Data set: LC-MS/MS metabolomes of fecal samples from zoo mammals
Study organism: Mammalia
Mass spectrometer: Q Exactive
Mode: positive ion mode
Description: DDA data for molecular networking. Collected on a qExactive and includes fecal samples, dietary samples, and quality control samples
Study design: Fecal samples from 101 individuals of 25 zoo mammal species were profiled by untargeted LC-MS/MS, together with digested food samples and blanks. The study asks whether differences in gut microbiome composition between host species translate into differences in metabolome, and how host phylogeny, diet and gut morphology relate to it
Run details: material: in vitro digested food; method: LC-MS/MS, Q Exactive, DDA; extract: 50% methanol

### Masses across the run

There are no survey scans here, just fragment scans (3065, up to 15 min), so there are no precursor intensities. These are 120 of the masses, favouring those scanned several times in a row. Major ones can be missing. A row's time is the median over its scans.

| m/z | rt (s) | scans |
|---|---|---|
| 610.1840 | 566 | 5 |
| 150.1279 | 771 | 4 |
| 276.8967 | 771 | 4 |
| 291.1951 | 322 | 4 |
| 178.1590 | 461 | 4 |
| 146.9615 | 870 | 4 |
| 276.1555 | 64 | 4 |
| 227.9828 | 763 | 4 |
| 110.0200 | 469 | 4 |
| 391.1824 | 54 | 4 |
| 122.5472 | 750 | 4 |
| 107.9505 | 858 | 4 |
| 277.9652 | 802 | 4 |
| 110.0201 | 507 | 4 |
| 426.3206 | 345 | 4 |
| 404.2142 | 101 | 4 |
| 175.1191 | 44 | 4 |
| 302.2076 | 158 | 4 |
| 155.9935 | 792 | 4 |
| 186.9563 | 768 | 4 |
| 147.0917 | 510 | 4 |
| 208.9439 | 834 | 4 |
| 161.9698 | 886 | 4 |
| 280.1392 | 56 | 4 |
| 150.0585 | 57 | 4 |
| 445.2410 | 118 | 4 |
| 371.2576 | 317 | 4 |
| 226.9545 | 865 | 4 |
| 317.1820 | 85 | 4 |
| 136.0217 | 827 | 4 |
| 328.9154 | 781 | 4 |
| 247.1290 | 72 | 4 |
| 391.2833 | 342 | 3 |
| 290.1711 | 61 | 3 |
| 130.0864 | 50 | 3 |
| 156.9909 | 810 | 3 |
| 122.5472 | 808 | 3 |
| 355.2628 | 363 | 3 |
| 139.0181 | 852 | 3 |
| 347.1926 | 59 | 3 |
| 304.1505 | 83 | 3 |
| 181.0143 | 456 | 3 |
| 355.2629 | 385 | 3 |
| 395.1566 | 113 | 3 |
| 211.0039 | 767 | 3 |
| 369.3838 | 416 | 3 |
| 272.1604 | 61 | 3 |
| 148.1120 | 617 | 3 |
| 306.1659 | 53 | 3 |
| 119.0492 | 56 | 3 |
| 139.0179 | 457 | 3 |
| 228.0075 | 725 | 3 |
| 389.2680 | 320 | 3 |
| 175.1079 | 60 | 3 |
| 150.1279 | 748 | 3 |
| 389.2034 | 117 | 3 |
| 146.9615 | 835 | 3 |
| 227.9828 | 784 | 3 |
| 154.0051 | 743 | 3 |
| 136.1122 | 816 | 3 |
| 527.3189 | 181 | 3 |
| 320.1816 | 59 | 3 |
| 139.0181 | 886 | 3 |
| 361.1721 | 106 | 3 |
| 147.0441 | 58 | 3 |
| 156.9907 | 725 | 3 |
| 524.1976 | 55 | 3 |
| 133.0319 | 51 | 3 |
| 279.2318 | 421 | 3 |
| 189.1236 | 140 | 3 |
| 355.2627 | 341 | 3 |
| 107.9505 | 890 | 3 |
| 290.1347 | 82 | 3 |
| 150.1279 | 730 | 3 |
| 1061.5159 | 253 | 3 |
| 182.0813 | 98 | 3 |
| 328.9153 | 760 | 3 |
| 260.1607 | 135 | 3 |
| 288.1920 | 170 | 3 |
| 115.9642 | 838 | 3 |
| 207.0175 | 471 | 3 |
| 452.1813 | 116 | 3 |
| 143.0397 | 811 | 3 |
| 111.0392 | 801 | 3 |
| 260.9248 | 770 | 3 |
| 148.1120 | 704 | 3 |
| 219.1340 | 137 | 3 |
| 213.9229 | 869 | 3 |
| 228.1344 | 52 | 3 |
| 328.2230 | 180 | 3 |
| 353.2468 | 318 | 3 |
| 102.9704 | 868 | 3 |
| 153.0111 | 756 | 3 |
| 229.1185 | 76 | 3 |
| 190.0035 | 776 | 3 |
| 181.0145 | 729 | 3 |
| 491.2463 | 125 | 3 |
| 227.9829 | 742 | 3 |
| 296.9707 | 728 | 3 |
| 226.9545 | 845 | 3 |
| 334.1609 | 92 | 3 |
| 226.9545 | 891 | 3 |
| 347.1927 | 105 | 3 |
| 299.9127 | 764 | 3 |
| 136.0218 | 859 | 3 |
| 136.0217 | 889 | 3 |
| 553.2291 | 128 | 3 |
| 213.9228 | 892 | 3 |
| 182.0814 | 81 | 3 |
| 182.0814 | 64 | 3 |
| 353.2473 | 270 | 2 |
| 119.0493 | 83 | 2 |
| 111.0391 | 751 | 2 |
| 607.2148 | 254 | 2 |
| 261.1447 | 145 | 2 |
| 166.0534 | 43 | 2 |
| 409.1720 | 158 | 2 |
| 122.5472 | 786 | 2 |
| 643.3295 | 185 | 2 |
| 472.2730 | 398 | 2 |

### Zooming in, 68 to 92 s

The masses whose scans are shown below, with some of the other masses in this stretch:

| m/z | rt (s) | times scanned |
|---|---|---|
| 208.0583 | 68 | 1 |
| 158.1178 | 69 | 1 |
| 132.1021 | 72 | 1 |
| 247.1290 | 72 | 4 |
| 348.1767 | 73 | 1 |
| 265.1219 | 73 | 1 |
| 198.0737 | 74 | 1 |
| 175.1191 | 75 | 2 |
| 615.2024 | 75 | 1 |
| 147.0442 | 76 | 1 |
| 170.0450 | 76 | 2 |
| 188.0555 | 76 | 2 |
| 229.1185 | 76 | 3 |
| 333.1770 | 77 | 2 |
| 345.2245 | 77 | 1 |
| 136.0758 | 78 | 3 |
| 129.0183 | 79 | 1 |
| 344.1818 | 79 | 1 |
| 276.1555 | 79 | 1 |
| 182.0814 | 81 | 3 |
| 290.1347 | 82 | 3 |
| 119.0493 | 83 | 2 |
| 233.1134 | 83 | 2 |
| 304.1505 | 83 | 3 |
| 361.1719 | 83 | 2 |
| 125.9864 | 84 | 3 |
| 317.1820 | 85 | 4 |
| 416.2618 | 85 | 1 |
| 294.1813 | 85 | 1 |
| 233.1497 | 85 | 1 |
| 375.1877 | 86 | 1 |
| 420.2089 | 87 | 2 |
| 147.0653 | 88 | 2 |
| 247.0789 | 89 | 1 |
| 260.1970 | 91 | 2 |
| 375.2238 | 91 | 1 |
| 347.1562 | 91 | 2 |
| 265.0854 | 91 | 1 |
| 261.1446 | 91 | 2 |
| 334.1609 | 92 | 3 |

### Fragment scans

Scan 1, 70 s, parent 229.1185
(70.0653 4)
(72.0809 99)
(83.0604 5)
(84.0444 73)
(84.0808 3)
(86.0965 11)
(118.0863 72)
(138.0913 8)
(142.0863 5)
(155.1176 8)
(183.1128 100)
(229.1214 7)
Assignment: The ion is C10H17N2O4+. Confidence 1.00.
Candidates for C10H16N2O4 [M+H]+, with the chance of each:
Pyroglutamylvaline, CC(C)C(NC(=O)C1CCC(=O)N1)C(=O)O 0.29
3-(3,6-dioxo-5-propan-2-ylpiperazin-2-yl)propanoic acid, CC(C)C1NC(=O)C(CCC(=O)O)NC1=O 0.07
something else 0.64
Fragment ions:
183.1128 C9H15N2O2+ (CH2O2 lost)
155.1176 C8H15N2O+ (C2H2O3 lost)
142.0863 C7H12NO2+ (C3H5NO2 lost)
138.0913 C8H12NO+ (C2H5NO3 lost)
118.0863 C5H12NO2+ (C5H5NO2 lost)
86.0965 C5H12N+ (C5H5NO4 lost)
84.0444 C4H6NO+ (C6H11NO3 lost)
83.0604 C4H7N2+ (C6H10O4 lost)
72.0809 C4H10N+ (C6H7NO4 lost)
70.0653 C4H8N+ (C6H9NO4 lost)

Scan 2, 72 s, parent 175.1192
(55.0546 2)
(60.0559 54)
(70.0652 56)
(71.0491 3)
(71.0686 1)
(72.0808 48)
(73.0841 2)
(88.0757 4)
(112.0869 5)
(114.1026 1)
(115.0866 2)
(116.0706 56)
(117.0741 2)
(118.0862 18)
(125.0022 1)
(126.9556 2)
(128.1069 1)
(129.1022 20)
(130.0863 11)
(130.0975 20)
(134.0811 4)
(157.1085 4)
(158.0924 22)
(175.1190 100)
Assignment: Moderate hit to Arginine, N=C(N)NCCCC(N)C(=O)O; C6H14N4O2 as [M+H]+. The formula is firmer than the structure.
Fragment ions:
175.1190 C6H15N4O2+ (precursor)
158.0924 C6H12N3O2+ (NH3 lost)
157.1085 C6H13N4O+ (H2O lost)
130.0975 C5H12N3O+ (CH3NO lost)
116.0706 C5H10NO2+ (CH5N3 lost)
115.0866 C5H11N2O+ (CH4N2O lost)
114.1026 C5H12N3+ (CH3NO2 lost)
112.0869 C5H10N3+ (CH5NO2 lost)
72.0808 C4H10N+ (C2H5N3O2 lost)
70.0652 C4H8N+ (C2H7N3O2 lost)

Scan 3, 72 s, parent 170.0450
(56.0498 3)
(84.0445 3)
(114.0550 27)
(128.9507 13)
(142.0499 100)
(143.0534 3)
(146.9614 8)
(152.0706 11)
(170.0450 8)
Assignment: The ion is C7H8NO4+. Confidence 1.00.
Candidates, with the chance of each:
Macpca, O=C(O)CC(=O)NC1(C(=O)O)CC1 as [M+H-H2O]+ 0.22
CC(O)C(NC(=O)CC(=O)O)C(=O)O as [M+H-2H2O]+ (in silico) 0.04
something else 0.74
Fragment ions:
170.0450 C7H8NO4+ (precursor)
142.0499 C6H8NO3+ (CO lost)
114.0550 C5H8NO2+ (C2O2 lost)

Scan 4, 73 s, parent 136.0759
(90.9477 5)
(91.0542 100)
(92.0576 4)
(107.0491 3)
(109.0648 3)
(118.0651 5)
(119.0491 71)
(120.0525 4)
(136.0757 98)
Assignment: The ion is C8H10NO+. Possibly formed in the source. Confidence 1.00.
Fragment ions:
136.0757 C8H10NO+ (precursor)
119.0491 C8H7O+ (NH3 lost)
118.0651 C8H8N+ (H2O lost)
91.0542 C7H7+ (CH3NO lost)

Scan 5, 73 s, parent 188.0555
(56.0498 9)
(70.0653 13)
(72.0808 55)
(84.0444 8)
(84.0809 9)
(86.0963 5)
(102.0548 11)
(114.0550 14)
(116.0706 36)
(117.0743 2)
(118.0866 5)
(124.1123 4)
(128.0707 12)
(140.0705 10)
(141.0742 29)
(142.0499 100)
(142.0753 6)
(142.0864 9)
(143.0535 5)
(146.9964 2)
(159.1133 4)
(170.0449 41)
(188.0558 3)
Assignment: The ion is C7H10NO5+. Confidence 0.99.
Fragment ions:
188.0558 C7H10NO5+ (precursor)
170.0449 C7H8NO4+ (H2O lost)
142.0499 C6H8NO3+ (CH2O2 lost)
116.0706 C5H10NO2+ (C2O3 lost)
114.0550 C5H8NO2+ (C2H2O3 lost)
102.0548 C4H8NO2+ (C3H2O3 lost)
84.0444 C4H6NO+ (C3H4O4 lost)
72.0808 C4H10N+ (C3O5 lost)
70.0653 C4H8N+ (C3H2O5 lost)
56.0498 C3H6N+ (C4H4O5 lost)

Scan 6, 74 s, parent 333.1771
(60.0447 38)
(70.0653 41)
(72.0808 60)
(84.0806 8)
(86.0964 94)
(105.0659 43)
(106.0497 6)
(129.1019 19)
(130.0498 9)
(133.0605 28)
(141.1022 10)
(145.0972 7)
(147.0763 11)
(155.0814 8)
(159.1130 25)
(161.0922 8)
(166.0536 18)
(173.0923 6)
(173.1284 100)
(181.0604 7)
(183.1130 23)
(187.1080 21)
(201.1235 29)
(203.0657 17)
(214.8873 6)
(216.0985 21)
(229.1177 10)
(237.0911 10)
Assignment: C13H25N4O6+; most likely C13H24N4O6 as [M+H]+. No structure assigned. Confidence 0.98.
Fragment ions:
229.1177 C10H17N2O4+ (C3H8N2O2 lost)
216.0985 C8H14N3O4+ (C5H11NO2 lost)
203.0657 C7H11N2O5+ (C6H14N2O lost)
201.1235 C9H17N2O3+ (C4H8N2O3 lost)
187.1080 C8H15N2O3+ (C5H10N2O3 lost)
183.1130 C9H15N2O2+ (C4H10N2O4 lost)
181.0604 C8H9N2O3+
173.1284 C8H17N2O2+ (C5H8N2O4 lost)
173.0923 C7H13N2O3+ (C6H12N2O3 lost)
161.0922 C6H13N2O3+ (C7H12N2O3 lost)
159.1130 C7H15N2O2+ (C6H10N2O4 lost)
155.0814 C7H11N2O2+ (C6H14N2O4 lost)
147.0763 C5H11N2O3+ (C8H14N2O3 lost)
145.0972 C6H13N2O2+ (C7H12N2O4 lost)
141.1022 C7H13N2O+ (C6H12N2O5 lost)
133.0605 C4H9N2O3+
130.0498 C5H8NO3+
129.1019 C6H13N2O+
106.0497 C3H8NO3+
105.0659 C3H9N2O2+
86.0964 C5H12N+
84.0806 C5H10N+
72.0808 C4H10N+
70.0653 C4H8N+
60.0447 C2H6NO+

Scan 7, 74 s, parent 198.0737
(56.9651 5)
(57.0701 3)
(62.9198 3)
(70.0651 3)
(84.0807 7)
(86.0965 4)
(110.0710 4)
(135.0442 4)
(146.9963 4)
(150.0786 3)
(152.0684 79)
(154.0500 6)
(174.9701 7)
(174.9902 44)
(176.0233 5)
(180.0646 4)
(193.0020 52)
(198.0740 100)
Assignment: The ion is C7H13NNaO4+. Another ion of the same compound would help confirm this.

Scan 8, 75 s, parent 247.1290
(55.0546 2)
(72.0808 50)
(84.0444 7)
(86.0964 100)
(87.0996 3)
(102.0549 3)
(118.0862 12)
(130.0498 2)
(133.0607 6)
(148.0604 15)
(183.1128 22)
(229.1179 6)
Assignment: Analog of Leu-Glu (CC(C)CC(N)C(=O)NC(CCC(=O)O)C(=O)O); mass difference -14.0157, -CH2. That gives C10H18N2O5 ([M+H]+). Treat the relationship as a lead only.
Fragment ions:
229.1179 C10H17N2O4+ (H2O lost)
148.0604 C5H10NO4+ (C5H9NO lost)
133.0607 C4H9N2O3+ (C6H10O2 lost)
130.0498 C5H8NO3+ (C5H11NO2 lost)
118.0862 C5H12NO2+ (C5H7NO3 lost)
102.0549 C4H8NO2+ (C6H11NO3 lost)
86.0964 C5H12N+ (C5H7NO5 lost)
84.0444 C4H6NO+ (C6H13NO4 lost)
72.0808 C4H10N+ (C6H9NO5 lost)
55.0546 C4H7+ (C6H12N2O5 lost)

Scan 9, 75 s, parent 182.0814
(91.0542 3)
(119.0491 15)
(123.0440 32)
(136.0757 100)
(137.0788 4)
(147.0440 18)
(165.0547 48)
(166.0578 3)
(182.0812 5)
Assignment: C9H11NO3, seen as [M+H]+. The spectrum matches Tyrosine, NC(Cc1ccc(O)cc1)C(=O)O (MSI level 2).
Fragment ions:
182.0812 C9H12NO3+ (precursor)
165.0547 C9H9O3+ (NH3 lost)
147.0440 C9H7O2+ (H2O + NH3 lost)
136.0757 C8H10NO+ (CH2O2 lost)
123.0440 C7H7O2+ (C2H5NO lost)
119.0491 C8H7O+ (CH5NO2 lost)
91.0542 C7H7+ (C2H5NO3 lost)

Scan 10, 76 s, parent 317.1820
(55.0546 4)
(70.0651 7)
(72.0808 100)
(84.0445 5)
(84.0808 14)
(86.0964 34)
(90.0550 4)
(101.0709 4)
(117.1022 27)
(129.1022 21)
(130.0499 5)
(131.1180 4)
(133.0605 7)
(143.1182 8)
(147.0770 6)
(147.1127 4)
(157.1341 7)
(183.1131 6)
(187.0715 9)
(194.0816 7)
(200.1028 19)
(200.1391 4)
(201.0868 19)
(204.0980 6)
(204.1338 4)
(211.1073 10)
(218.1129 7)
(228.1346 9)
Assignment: C13H25N4O5+; most likely C13H24N4O5 as [M+H]+. No structure assigned. Confidence 0.99.
Fragment ions:
228.1346 C10H18N3O3+ (C3H7NO2 lost)
218.1129 C8H16N3O4+ (C5H9NO lost)
211.1073 C10H15N2O3+ (C3H10N2O2 lost)
204.0980 C7H14N3O4+ (C6H11NO lost)
201.0868 C8H13N2O4+ (C5H12N2O lost)
200.1391 C9H18N3O2+ (C4H7NO3 lost)
200.1028 C8H14N3O3+ (C5H11NO2 lost)
194.0816 C10H12NO3+
187.0715 C7H11N2O4+ (C6H14N2O lost)
183.1131 C9H15N2O2+ (C4H10N2O3 lost)
157.1341 C8H17N2O+ (C5H8N2O4 lost)
147.1127 C6H15N2O2+ (C7H10N2O3 lost)
147.0770 C5H11N2O3+ (C8H14N2O2 lost)
143.1182 C7H15N2O+ (C6H10N2O4 lost)
133.0605 C4H9N2O3+ (C9H16N2O2 lost)
130.0499 C5H8NO3+ (C8H17N3O2 lost)
129.1022 C6H13N2O+ (C7H12N2O4 lost)
117.1022 C5H13N2O+
90.0550 C3H8NO2+
86.0964 C5H12N+
84.0808 C5H10N+
84.0445 C4H6NO+
72.0808 C4H10N+
70.0651 C4H8N+

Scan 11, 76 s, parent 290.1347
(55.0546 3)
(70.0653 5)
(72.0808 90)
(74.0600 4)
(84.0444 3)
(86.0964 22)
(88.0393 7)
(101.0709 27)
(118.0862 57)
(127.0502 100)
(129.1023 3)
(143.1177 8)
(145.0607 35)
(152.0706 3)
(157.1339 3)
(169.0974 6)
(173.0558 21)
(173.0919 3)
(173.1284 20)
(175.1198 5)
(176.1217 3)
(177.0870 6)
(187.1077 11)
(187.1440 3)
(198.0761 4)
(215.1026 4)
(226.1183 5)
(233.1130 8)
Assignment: C11H20N3O6+; most likely C11H19N3O6 as [M+H]+. No structure assigned. Confidence 1.00.
Candidates for C11H19N3O6 [M+H]+, with the chance of each:
Gly-Asp-Val, CC(C)C(NC(=O)C(CC(=O)O)NC(=O)CN)C(=O)O 0.47
something else 0.53
Fragment ions:
233.1130 C9H17N2O5+ (C2H3NO lost)
226.1183 C10H16N3O3+ (CH2O2 + H2O lost)
198.0761 C9H12NO4+ (C2H8N2O2 lost)
187.1077 C8H15N2O3+ (C3H5NO3 lost)
177.0870 C6H13N2O4+ (C5H7NO2 lost)
173.1284 C8H17N2O2+ (C3H3NO4 lost)
173.0558 C6H9N2O4+ (C5H11NO2 lost)
169.0974 C8H13N2O2+ (C3H7NO4 lost)
145.0607 C5H9N2O3+ (C6H11NO3 lost)
143.1177 C7H15N2O+ (C4H5NO5 lost)
127.0502 C5H7N2O2+ (C6H13NO4 lost)
118.0862 C5H12NO2+ (C6H8N2O4 lost)
101.0709 C4H9N2O+ (C7H11NO5 lost)
88.0393 C3H6NO2+
86.0964 C5H12N+
74.0600 C3H8NO+
72.0808 C4H10N+
70.0653 C4H8N+

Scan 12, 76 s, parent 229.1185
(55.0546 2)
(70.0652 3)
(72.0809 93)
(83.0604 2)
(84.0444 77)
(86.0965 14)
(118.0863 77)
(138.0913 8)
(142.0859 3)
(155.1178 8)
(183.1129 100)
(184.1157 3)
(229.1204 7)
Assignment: Elutes with scan 8, and the two masses fit one molecule, C10H18N2O5, as [M+H]+ there and [M+H-H2O]+ here. That would make the ion C10H17N2O4+.
Candidates for C10H16N2O4 [M+H]+, with the chance of each:
Pyroglutamylvaline, CC(C)C(NC(=O)C1CCC(=O)N1)C(=O)O 0.29
3-(3,6-dioxo-5-propan-2-ylpiperazin-2-yl)propanoic acid, CC(C)C1NC(=O)C(CCC(=O)O)NC1=O 0.07
something else 0.64
Fragment ions:
229.1204 C10H17N2O4+ (precursor)
183.1129 C9H15N2O2+ (CH2O2 lost)
155.1178 C8H15N2O+ (C2H2O3 lost)
138.0913 C8H12NO+ (C2H5NO3 lost)
118.0863 C5H12NO2+ (C5H5NO2 lost)
86.0965 C5H12N+ (C5H5NO4 lost)
84.0444 C4H6NO+ (C6H11NO3 lost)
72.0809 C4H10N+ (C6H7NO4 lost)

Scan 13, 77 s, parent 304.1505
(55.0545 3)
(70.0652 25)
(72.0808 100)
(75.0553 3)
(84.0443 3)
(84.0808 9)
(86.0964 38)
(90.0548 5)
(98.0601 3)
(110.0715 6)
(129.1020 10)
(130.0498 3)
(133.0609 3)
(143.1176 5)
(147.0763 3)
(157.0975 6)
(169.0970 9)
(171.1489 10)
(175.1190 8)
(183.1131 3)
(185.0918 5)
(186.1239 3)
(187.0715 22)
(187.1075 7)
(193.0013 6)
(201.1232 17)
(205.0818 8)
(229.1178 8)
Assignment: C12H22N3O6+; most likely C12H21N3O6 as [M+H]+. No structure assigned. Confidence 0.98.
Candidates for C12H21N3O6 [M+H]+, with the chance of each:
Val-Glu-Gly, CC(C)C(N)C(=O)NC(CCC(=O)O)C(=O)NCC(=O)O 0.13
something else 0.87
Fragment ions:
229.1178 C10H17N2O4+ (C2H5NO2 lost)
205.0818 C7H13N2O5+ (C5H9NO lost)
201.1232 C9H17N2O3+ (C3H5NO3 lost)
187.1075 C8H15N2O3+ (C4H7NO3 lost)
187.0715 C7H11N2O4+ (C5H11NO2 lost)
185.0918 C8H13N2O3+ (C4H9NO3 lost)
171.1489 C9H19N2O+ (C3H3NO5 lost)
169.0970 C8H13N2O2+ (C4H9NO4 lost)
157.0975 C7H13N2O2+ (C5H9NO4 lost)
143.1176 C7H15N2O+ (C5H7NO5 lost)
129.1020 C6H13N2O+ (C6H9NO5 lost)
110.0715 C5H8N3+ (C7H14O6 lost)
90.0548 C3H8NO2+
86.0964 C5H12N+
84.0808 C5H10N+
72.0808 C4H10N+
70.0652 C4H8N+

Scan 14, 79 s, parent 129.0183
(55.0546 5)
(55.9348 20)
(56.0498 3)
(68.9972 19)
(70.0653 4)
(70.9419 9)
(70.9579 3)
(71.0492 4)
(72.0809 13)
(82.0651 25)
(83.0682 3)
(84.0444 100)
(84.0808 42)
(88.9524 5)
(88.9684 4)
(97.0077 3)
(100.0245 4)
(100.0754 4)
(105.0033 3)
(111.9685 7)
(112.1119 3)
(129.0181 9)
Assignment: Precursor loses C2H4O2 to 68.9972.

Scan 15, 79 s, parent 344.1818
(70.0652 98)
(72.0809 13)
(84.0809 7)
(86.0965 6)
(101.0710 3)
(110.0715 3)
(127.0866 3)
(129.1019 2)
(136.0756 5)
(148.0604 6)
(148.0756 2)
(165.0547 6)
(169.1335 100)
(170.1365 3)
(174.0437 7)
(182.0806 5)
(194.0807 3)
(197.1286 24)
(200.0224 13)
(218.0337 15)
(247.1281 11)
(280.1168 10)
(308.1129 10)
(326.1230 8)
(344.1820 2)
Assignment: Tentatively Pro-Val-Glu, CC(C)C(NC(=O)C1CCCN1)C(=O)NC(CCC(=O)O)C(=O)O or a related isomer (C15H25N3O6, [M+H]+). Confidence 0.51.
Candidates for C15H25N3O6 [M+H]+, with the chance of each:
Pro-Val-Glu, CC(C)C(NC(=O)C1CCCN1)C(=O)NC(CCC(=O)O)C(=O)O 0.36
something else 0.64
Fragment ions:
344.1820 C15H26N3O6+ (precursor)
280.1168 C14H18NO5+
247.1281 C10H19N2O5+ (C5H7NO lost)
197.1286 C10H17N2O2+ (C5H9NO4 lost)
182.0806 C9H12NO3+ (C6H14N2O3 lost)
169.1335 C9H17N2O+ (C6H9NO5 lost)
165.0547 C9H9O3+ (C6H17N3O3 lost)
148.0604 C5H10NO4+ (C10H16N2O2 lost)
136.0756 C8H10NO+
86.0965 C5H12N+
84.0809 C5H10N+
72.0809 C4H10N+
70.0652 C4H8N+

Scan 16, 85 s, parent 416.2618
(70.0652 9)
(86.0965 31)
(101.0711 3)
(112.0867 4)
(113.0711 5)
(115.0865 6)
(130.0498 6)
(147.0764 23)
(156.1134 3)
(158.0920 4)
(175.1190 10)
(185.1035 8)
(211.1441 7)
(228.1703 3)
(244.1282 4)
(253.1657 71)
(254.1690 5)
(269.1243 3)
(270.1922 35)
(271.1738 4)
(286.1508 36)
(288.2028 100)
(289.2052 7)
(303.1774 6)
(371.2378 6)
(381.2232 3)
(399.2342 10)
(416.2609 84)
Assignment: Tentatively Ile-Arg-Gln, CCC(C)C(N)C(=O)NC(CCCN=C(N)N)C(=O)NC(CCC(N)=O)C(=O)O or a related isomer (C17H33N7O5, [M+H]+). Confidence 0.50.
Fragment ions:
416.2609 C17H34N7O5+ (precursor)
399.2342 C17H31N6O5+ (NH3 lost)
303.1774 C11H23N6O4+ (C6H11NO lost)
288.2028 C12H26N5O3+ (C5H8N2O2 lost)
286.1508 C11H20N5O4+ (C6H14N2O lost)
270.1922 C12H24N5O2+ (C5H10N2O3 lost)
253.1657 C12H21N4O2+ (C5H13N3O3 lost)
211.1441 C11H19N2O2+
185.1035 C7H13N4O2+
175.1190 C6H15N4O2+
147.0764 C5H11N2O3+
130.0498 C5H8NO3+
115.0865 C5H11N2O+
113.0711 C5H9N2O+
86.0965 C5H12N+
70.0652 C4H8N+

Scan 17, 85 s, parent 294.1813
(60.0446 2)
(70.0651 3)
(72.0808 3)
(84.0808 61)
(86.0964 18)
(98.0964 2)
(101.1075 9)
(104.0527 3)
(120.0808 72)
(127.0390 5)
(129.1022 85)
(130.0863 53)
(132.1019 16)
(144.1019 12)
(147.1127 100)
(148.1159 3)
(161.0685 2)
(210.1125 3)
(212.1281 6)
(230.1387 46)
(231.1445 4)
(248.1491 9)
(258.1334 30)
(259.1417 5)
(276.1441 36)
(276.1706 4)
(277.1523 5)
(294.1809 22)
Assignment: [M+H]+ of C15H23N3O3; probably phenylalanyllysine, NCCCCC(NC(=O)C(N)Cc1ccccc1)C(=O)O or a near isomer. Confidence 0.70.
Fragment ions:
294.1809 C15H24N3O3+ (precursor)
212.1281 C11H18NO3+ (C4H6N2 lost)
147.1127 C6H15N2O2+ (C9H9NO lost)
144.1019 C7H14NO2+ (C8H10N2O lost)
132.1019 C6H14NO2+ (C9H10N2O lost)
130.0863 C6H12NO2+ (C9H12N2O lost)
129.1022 C6H13N2O+ (C9H11NO2 lost)
127.0390 C6H7O3+ (C9H17N3 lost)
120.0808 C8H10N+ (C7H14N2O3 lost)
101.1075 C5H13N2+ (C10H11NO3 lost)
86.0964 C5H12N+
84.0808 C5H10N+

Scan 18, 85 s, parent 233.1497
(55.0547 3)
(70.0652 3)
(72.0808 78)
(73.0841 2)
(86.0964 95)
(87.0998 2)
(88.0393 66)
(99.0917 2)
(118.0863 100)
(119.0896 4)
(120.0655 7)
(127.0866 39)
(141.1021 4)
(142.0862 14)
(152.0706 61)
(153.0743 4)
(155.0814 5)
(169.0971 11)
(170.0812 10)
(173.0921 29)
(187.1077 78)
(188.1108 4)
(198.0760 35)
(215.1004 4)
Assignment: C10H21N2O4+; most likely C10H20N2O4 as [M+H]+. No structure assigned. Confidence 0.89. Class: Carboxylic acids and derivatives.
Fragment ions:
187.1077 C8H15N2O3+ (C2H6O lost)
173.0921 C7H13N2O3+ (C3H8O lost)
170.0812 C8H12NO3+
169.0971 C8H13N2O2+
155.0814 C7H11N2O2+
152.0706 C8H10NO2+
142.0862 C7H12NO2+ (C3H9NO2 lost)
141.1021 C7H13N2O+ (C3H8O3 lost)
127.0866 C6H11N2O+ (C4H10O3 lost)
120.0655 C4H10NO3+ (C6H11NO lost)
118.0863 C5H12NO2+ (C5H9NO2 lost)
88.0393 C3H6NO2+ (C7H15NO2 lost)
86.0964 C5H12N+ (C5H9NO4 lost)
72.0808 C4H10N+ (C6H11NO4 lost)

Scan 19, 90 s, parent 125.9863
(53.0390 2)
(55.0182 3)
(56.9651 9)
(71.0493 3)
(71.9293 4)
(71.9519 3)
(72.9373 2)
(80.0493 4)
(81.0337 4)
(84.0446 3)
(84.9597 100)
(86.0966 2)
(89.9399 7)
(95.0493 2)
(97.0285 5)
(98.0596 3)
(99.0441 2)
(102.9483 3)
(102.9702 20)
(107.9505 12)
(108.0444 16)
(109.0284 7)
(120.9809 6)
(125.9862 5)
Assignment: Reads as calcium adduct ion (CaC3H4NO2+). Confidence 0.65.

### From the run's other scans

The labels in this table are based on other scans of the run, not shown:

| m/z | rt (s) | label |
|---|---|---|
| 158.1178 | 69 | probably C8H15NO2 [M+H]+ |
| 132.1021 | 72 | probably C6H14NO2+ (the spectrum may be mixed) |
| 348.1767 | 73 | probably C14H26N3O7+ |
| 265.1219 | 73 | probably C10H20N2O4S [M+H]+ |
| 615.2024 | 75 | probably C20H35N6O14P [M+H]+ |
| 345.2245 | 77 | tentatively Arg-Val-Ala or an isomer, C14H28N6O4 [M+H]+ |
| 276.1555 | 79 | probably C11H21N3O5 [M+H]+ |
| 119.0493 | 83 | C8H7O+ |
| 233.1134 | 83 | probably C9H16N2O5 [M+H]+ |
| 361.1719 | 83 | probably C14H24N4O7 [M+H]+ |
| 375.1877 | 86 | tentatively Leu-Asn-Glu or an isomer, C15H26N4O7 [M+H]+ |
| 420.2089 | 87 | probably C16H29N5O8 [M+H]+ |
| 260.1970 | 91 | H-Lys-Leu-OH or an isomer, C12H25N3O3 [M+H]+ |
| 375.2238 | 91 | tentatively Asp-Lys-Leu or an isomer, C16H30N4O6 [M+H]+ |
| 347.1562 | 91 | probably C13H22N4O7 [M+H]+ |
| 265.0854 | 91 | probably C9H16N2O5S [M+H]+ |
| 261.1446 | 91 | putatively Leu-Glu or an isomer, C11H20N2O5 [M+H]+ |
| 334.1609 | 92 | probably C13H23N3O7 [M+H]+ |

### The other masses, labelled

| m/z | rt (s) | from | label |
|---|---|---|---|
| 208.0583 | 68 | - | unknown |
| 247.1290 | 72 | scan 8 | probably C10H18N2O5 [M+H]+ |
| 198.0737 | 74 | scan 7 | probably C7H13NNaO4+ |
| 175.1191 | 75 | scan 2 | tentatively Arginine or an isomer, C6H14N4O2 [M+H]+ |
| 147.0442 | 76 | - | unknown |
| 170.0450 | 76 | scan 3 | C7H8NO4+ |
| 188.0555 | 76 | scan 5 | C7H10NO5+ |
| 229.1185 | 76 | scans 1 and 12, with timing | probably [M+H-H2O]+ of the molecule that gives 247.1290 (C10H18N2O5) |
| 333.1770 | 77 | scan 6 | probably C13H24N4O6 [M+H]+ |
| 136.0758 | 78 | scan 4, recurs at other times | C8H10NO+ (perhaps background, or a peak's tail) |
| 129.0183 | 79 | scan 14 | unknown |
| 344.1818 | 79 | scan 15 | tentatively Pro-Val-Glu or an isomer, C15H25N3O6 [M+H]+ |
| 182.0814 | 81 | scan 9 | putatively Tyrosine, C9H11NO3 [M+H]+ |
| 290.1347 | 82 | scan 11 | probably C11H19N3O6 [M+H]+ |
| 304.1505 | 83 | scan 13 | probably C12H21N3O6 [M+H]+ |
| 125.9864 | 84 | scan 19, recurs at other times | probably a calcium adduct ion (perhaps background, or a peak's tail) |
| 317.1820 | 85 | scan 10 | probably C13H24N4O5 [M+H]+ |
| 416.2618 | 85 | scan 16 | tentatively Ile-Arg-Gln or an isomer, C17H33N7O5 [M+H]+ |
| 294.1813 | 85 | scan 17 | likely phenylalanyllysine or an isomer, C15H23N3O3 [M+H]+ |
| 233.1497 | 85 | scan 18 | probably C10H20N2O4 [M+H]+ |
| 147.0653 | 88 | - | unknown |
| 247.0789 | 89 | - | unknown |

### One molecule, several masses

- At 72 s, 2 masses probably come from one molecule, C10H18N2O5: 247.1290 [M+H]+ and 229.1185 [M+H-H2O]+.